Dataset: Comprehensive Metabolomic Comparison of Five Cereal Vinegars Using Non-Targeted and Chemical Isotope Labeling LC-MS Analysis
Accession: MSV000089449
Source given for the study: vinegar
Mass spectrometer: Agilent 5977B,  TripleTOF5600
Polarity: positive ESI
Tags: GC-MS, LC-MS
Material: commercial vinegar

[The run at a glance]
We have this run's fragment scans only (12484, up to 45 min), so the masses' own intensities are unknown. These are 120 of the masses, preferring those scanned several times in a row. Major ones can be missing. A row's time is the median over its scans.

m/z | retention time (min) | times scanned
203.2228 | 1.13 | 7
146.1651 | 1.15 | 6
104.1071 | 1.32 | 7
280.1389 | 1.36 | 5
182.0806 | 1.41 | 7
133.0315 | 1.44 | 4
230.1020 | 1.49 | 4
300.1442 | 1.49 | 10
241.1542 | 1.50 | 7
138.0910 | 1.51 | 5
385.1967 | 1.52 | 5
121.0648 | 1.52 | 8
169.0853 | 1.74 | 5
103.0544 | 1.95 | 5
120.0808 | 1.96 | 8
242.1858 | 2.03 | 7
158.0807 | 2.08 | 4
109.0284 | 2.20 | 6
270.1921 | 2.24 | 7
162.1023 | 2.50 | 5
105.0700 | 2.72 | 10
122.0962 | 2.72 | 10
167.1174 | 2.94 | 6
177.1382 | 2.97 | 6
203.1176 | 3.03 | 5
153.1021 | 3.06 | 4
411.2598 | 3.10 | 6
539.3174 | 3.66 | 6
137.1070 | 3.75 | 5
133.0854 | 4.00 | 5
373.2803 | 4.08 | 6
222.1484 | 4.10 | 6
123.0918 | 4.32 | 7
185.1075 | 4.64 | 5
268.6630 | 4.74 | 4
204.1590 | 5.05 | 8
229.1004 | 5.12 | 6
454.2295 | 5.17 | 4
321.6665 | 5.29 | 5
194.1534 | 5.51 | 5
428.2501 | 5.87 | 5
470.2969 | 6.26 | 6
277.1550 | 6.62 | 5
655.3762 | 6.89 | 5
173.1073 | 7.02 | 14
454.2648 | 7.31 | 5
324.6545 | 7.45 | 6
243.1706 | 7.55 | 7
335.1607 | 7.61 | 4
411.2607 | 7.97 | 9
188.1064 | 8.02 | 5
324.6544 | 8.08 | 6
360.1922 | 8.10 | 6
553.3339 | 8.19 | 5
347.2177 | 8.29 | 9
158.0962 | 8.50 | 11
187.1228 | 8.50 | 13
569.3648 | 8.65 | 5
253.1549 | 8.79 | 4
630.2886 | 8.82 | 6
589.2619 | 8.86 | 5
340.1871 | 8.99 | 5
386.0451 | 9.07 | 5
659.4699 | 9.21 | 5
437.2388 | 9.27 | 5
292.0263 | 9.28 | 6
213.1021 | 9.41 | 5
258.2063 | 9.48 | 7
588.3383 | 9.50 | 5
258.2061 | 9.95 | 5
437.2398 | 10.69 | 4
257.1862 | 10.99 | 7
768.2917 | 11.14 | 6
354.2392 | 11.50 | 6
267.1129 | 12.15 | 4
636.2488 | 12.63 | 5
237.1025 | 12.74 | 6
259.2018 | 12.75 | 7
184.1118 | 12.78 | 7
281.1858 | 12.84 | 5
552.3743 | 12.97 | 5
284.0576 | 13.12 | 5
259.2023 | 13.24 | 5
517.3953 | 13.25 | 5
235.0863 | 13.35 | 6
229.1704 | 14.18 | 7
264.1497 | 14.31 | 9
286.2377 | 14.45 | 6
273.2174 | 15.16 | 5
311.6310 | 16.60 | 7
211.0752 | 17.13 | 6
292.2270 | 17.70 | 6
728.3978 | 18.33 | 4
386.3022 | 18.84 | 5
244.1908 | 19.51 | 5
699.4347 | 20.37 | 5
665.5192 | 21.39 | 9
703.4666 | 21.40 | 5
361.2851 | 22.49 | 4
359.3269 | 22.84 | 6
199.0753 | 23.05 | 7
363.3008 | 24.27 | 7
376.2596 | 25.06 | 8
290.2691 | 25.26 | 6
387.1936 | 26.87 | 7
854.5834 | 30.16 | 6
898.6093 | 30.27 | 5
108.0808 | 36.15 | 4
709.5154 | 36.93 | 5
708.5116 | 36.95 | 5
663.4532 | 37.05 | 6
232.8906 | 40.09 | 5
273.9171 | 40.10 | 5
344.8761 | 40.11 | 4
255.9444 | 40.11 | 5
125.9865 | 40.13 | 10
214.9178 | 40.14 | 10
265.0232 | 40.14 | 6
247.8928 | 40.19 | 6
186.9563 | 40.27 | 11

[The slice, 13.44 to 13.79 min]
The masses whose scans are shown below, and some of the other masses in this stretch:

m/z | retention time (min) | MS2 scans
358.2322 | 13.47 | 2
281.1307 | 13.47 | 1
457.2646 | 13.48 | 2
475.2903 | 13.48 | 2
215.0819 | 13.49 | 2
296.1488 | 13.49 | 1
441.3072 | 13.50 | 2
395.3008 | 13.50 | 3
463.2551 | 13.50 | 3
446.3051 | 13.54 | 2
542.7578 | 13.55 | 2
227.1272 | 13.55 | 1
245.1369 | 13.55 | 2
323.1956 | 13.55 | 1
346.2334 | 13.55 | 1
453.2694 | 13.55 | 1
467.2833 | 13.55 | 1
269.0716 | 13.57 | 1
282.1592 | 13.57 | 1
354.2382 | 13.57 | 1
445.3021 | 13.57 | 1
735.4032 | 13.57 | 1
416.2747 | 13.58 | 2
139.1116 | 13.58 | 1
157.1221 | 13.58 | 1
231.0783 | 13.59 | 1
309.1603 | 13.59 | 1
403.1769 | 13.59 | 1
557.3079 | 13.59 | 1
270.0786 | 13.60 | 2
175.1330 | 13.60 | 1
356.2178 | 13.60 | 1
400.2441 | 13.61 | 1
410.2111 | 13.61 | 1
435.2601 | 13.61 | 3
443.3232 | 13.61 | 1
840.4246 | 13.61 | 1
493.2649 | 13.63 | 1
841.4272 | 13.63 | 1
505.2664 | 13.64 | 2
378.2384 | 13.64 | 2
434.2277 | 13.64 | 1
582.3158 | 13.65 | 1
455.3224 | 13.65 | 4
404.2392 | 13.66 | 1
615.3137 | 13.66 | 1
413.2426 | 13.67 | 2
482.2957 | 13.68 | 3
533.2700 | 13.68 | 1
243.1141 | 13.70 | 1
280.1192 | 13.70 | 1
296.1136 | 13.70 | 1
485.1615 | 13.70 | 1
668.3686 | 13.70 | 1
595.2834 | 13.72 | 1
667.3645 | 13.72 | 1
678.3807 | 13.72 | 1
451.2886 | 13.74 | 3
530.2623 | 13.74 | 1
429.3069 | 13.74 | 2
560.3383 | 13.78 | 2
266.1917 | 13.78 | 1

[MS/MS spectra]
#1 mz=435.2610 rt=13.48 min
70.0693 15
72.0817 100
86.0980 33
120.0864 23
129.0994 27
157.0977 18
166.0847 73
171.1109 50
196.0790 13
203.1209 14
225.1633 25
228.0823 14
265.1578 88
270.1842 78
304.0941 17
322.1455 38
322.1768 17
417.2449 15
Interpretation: C22H35N4O5+; most likely C22H34N4O5 as [M+H]+. No structure assigned. A better scan would help confirm this.
Peak formulas, by exact mass: 72.0817 = C4H10N+; 157.0977 = C7H13N2O2+; 225.1633 = C17H21+; 228.0823 = C17H10N+; 265.1578 = C19H21O+; 270.1842 = C18H24NO+; 322.1768 = C16H24N3O4+

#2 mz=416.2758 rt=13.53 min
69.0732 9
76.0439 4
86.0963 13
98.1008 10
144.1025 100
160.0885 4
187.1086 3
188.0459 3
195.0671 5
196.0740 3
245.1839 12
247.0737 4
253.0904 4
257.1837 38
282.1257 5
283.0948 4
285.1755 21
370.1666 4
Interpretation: C20H38N3O6+; most likely C20H37N3O6 as [M+H]+. No structure assigned. A better scan would help confirm this.
Peak formulas, by exact mass: 86.0963 = C5H12N+; 144.1025 = C7H14NO2+

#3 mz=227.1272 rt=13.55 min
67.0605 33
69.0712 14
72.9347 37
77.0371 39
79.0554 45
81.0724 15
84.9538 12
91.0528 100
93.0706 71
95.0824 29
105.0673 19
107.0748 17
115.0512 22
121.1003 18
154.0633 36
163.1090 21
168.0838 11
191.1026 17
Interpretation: Best ion formula, uncertain: C12H19O4+.

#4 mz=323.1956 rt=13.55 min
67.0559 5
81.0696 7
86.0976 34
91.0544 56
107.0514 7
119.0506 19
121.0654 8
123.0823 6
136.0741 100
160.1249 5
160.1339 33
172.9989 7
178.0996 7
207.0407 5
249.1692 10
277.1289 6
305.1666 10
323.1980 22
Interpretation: C17H27N2O4+; most likely C17H26N2O4 as [M+H]+. No structure assigned. Likely class: Carboxylic acids and derivatives.
Peak formulas, by exact mass: 81.0696 = C6H9+; 86.0976 = C5H12N+; 91.0544 = C7H7+; 121.0654 = C8H9O+; 160.1339 = C8H18NO2+; 323.1980 = C17H27N2O4+ (precursor)
Structure candidates for C17H26N2O4 [M+H]+, most likely first: CCOC(=O)C(CC(C)C)NC(=O)C(N)Cc1ccc(O)cc1 (16%); other (84%)

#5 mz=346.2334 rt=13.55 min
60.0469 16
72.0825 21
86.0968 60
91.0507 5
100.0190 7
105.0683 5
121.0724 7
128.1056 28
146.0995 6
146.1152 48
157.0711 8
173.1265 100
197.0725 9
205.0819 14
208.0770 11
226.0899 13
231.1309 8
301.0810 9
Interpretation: Best ion formula, uncertain: C16H32N3O5+. Some main peaks are unassigned, so the spectrum may be mixed.

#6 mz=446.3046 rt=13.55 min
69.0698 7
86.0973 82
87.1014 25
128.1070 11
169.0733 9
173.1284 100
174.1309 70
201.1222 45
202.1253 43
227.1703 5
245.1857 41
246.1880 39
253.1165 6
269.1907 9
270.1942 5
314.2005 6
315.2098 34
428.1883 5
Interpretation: C21H41N4O6+; most likely C21H40N4O6 as [M+H]+. No structure assigned. What was isolated is the M+1 isotope of that ion.

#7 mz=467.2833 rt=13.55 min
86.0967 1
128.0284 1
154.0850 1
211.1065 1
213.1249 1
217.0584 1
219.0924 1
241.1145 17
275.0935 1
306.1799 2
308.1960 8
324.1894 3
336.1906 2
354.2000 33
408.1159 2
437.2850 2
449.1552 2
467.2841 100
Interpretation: Best ion formula, uncertain: C21H40N4NaO6+.
Peak formulas, by exact mass: 306.1799 = C14H25N3NaO3+; 336.1906 = C15H27N3NaO4+; 467.2841 = C21H40N4NaO6+ (precursor)

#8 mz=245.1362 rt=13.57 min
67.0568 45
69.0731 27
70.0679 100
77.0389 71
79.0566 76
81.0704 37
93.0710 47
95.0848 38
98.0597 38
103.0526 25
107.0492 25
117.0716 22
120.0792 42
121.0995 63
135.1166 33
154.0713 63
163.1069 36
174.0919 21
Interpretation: Small ions: 135.1166 C10H15+, 93.0710 C7H9+, 81.0704 C6H9+, 77.0389 C6H5+.

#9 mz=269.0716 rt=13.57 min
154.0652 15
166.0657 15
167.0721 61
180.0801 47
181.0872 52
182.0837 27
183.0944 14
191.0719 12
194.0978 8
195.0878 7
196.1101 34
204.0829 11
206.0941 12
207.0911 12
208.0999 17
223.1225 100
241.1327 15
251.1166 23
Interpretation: Likely calcium adduct ion: CaC8H20NO4Cl+.

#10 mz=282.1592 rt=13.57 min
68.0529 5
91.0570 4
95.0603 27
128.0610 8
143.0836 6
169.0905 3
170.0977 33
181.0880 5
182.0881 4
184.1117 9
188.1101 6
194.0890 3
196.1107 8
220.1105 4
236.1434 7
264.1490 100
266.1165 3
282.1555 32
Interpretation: C17H20N3O+; most likely C17H19N3O as [M+H]+. No structure assigned.
Peak formulas, by exact mass: 95.0603 = C5H7N2+; 170.0977 = C12H12N+; 184.1117 = C13H14N+; 196.1107 = C14H14N+; 264.1490 = C17H18N3+

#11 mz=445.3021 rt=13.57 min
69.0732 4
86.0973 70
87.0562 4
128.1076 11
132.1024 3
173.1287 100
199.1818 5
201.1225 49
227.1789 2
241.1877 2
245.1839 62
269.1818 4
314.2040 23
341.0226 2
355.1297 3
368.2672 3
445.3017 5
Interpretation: C21H41N4O6+; most likely C21H40N4O6 as [M+H]+. No structure assigned.
Peak formulas, by exact mass: 86.0973 = C5H12N+; 87.0562 = C3H7N2O+; 128.1076 = C7H14NO+; 173.1287 = C8H17N2O2+; 199.1818 = C11H23N2O+; 201.1225 = C9H17N2O3+; 445.3017 = C21H41N4O6+ (precursor)

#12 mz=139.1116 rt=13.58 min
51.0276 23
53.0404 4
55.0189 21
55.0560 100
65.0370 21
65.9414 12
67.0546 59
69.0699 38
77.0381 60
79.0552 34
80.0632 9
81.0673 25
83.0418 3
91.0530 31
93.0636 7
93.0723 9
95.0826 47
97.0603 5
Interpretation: C9H15O+; most likely C9H14O as [M+H]+. No structure assigned.

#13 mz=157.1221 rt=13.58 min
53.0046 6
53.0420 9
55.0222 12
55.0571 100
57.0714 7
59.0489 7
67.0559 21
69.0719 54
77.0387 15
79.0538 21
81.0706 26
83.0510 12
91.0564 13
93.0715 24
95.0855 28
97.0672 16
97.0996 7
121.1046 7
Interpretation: Ion formula C9H17O2+; adduct and structure open. A better scan would help confirm this. Some main peaks are unassigned, so the spectrum may be mixed.

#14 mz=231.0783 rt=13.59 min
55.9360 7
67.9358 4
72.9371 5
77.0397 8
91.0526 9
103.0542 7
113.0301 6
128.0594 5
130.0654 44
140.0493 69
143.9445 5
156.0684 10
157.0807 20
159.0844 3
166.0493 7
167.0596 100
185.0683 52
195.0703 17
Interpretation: Small ions: 130.0654 C9H8N+, 103.0542 C8H7+, 77.0397 C6H5+.

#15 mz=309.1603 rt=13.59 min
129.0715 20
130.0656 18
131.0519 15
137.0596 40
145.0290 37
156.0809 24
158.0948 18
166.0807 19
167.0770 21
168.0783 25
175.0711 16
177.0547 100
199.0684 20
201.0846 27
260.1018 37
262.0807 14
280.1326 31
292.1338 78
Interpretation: Best ion formula, uncertain: C19H21N2O2+. Some main peaks are unassigned, so the spectrum may be mixed.

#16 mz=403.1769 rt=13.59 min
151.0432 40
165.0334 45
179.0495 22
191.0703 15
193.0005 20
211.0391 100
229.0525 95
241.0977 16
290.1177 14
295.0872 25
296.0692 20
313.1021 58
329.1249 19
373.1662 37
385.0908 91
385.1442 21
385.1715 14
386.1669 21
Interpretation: Precursor loses CH2O to 373.1662.

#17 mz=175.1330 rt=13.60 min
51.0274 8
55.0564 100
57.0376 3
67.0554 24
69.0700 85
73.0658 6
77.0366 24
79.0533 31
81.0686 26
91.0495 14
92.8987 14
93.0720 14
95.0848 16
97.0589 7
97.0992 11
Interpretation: C9H19O3+; most likely C9H18O3 as [M+H]+. No structure assigned.

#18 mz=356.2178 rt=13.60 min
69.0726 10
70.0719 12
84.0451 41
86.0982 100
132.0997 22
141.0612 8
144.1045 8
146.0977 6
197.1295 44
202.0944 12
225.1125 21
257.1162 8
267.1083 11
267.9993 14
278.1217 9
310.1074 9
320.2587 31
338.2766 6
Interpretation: Best ion formula, uncertain: C17H30N3O5+.

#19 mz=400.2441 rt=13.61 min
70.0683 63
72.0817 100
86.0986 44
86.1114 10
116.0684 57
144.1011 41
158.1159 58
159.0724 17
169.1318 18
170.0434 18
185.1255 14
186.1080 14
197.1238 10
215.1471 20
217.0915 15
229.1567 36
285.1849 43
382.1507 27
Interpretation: Best ion formula, uncertain: C19H34N3O6+.

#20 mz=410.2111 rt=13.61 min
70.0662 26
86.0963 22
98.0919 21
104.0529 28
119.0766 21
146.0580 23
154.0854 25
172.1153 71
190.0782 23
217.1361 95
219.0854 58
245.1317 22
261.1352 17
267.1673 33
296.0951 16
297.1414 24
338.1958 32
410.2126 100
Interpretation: Best ion formula, uncertain: C20H32N3O4S+.
Peak formulas, by exact mass: 70.0662 = C4H8N+; 86.0963 = C5H12N+; 104.0529 = C4H10NS+; 154.0854 = C8H12NO2+; 172.1153 = C9H18NS+; 217.1361 = C10H21N2OS+; 219.0854 = C13H15OS+; 261.1352 = C15H19NO3+•; 296.0951 = C14H18NO4S+; 297.1414 = C18H21N2S+; 410.2126 = C20H32N3O4S+ (precursor)
Structure candidates for C20H31N3O4S [M+H]+, most likely first: Met-Leu-Phe acetate salt, CSCCC(N)C(=O)NC(CC(C)C)C(=O)NC(Cc1ccccc1)C(=O)O (29%); Leu-Met-Phe, CSCCC(NC(=O)C(N)CC(C)C)C(=O)NC(Cc1ccccc1)C(=O)O (6%); Met-Ile-Phe, CCC(C)C(NC(=O)C(N)CCSC)C(=O)NC(Cc1ccccc1)C(=O)O (6%); other (59%)

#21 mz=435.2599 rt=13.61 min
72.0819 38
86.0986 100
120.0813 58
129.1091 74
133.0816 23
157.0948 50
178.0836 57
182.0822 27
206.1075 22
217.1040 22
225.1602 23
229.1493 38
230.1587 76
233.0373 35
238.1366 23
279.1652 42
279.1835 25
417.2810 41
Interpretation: Ion formula C22H35N4O5+; adduct and structure open. A better scan would help confirm this.

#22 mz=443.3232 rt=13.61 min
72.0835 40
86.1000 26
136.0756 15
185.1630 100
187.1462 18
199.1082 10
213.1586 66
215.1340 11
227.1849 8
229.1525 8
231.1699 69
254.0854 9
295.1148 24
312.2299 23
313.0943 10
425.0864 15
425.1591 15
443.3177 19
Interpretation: Ion formula C22H43N4O5+; adduct and structure open. A better scan would help confirm this.

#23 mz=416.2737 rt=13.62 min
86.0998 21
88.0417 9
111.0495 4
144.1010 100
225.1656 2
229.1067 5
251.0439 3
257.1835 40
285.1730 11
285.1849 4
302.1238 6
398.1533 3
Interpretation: C20H38N3O6+; most likely C20H37N3O6 as [M+H]+. No structure assigned. A better scan would help confirm this.
Peak formulas, by exact mass: 144.1010 = C7H14NO2+; 229.1067 = C11H17O5+; 285.1730 = C18H23NO2+•

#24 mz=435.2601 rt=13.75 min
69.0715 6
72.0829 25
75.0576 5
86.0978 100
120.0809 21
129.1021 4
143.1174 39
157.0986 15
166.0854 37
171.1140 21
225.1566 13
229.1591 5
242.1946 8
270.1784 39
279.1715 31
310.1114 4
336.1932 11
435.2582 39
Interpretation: C22H35N4O5+; most likely C22H34N4O5 as [M+H]+. No structure assigned.

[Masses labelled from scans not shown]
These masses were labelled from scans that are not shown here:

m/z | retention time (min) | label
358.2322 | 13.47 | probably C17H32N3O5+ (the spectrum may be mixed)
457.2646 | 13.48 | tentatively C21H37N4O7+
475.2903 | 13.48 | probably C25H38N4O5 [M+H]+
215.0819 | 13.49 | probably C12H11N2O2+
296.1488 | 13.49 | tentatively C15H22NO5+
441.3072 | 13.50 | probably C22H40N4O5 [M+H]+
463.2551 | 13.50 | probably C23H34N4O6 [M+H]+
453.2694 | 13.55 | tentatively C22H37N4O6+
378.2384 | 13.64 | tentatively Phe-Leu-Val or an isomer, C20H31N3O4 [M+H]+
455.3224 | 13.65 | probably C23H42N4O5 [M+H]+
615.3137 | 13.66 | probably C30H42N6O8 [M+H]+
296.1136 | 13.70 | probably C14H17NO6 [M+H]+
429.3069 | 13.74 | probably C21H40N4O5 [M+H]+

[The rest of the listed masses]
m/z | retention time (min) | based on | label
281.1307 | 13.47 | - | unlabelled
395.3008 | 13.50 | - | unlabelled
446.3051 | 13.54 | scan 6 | perhaps an isotope peak of C21H41N4O6+
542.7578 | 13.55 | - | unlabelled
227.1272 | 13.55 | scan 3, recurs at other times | tentatively C12H19O4+ (perhaps background, or a peak's tail)
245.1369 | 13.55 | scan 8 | unlabelled
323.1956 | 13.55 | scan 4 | probably C17H26N2O4 [M+H]+
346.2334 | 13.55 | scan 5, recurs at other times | tentatively C16H32N3O5+ (the spectrum may be mixed) (perhaps background, or a peak's tail)
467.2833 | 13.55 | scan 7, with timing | probably [M+Na]+ of the molecule that gives 445.3021 (C21H40N4O6)
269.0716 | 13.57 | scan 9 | probably a calcium adduct ion
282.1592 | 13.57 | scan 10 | probably C17H19N3O [M+H]+
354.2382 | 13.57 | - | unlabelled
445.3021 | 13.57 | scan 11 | probably C21H40N4O6 [M+H]+
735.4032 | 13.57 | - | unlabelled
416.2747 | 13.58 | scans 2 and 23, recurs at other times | probably C20H37N3O6 [M+H]+ (perhaps background, or a peak's tail)
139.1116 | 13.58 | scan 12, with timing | probably [M+H-2H2O]+ of the molecule that gives 175.1330 (C9H18O3)
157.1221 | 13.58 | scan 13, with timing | probably [M+H-H2O]+ of the molecule that gives 175.1330 (C9H18O3)
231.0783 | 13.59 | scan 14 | unlabelled
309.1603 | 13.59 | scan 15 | tentatively C19H21N2O2+ (the spectrum may be mixed)
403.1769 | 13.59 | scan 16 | unlabelled
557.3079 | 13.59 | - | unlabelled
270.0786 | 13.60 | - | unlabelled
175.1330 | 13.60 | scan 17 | probably C9H18O3 [M+H]+
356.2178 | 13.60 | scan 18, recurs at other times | tentatively C17H30N3O5+ (perhaps background, or a peak's tail)
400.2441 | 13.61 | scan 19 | tentatively C19H34N3O6+
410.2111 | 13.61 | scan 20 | tentatively C20H32N3O4S+
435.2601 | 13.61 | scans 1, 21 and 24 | probably C22H34N4O5 [M+H]+
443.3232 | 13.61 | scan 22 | probably C22H43N4O5+
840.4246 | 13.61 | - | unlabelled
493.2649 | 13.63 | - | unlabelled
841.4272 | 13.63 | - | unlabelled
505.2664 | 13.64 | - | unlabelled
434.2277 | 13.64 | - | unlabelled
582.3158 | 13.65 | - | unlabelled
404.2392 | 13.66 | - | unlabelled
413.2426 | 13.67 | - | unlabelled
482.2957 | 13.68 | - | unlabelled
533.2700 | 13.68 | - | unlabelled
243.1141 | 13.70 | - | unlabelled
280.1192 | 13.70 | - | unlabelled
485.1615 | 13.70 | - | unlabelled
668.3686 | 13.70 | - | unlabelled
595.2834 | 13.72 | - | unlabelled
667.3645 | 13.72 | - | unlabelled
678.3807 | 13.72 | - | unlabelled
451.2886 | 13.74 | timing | probably [M+Na]+ of the molecule that gives 429.3069 (C21H40N4O5)
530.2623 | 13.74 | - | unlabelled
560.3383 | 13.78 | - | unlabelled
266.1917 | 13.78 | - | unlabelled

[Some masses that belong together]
- At 13.57 min, 2 masses probably come from one molecule, C21H40N4O6: 445.3021 [M+H]+ and 467.2833 [M+Na]+.
- At 13.60 min, 3 masses probably come from one molecule, C9H18O3: 175.1330 [M+H]+, 157.1221 [M+H-H2O]+ and 139.1116 [M+H-2H2O]+.
- At 13.74 min, 2 masses probably come from one molecule, C21H40N4O5: 429.3069 [M+H]+ and 451.2886 [M+Na]+.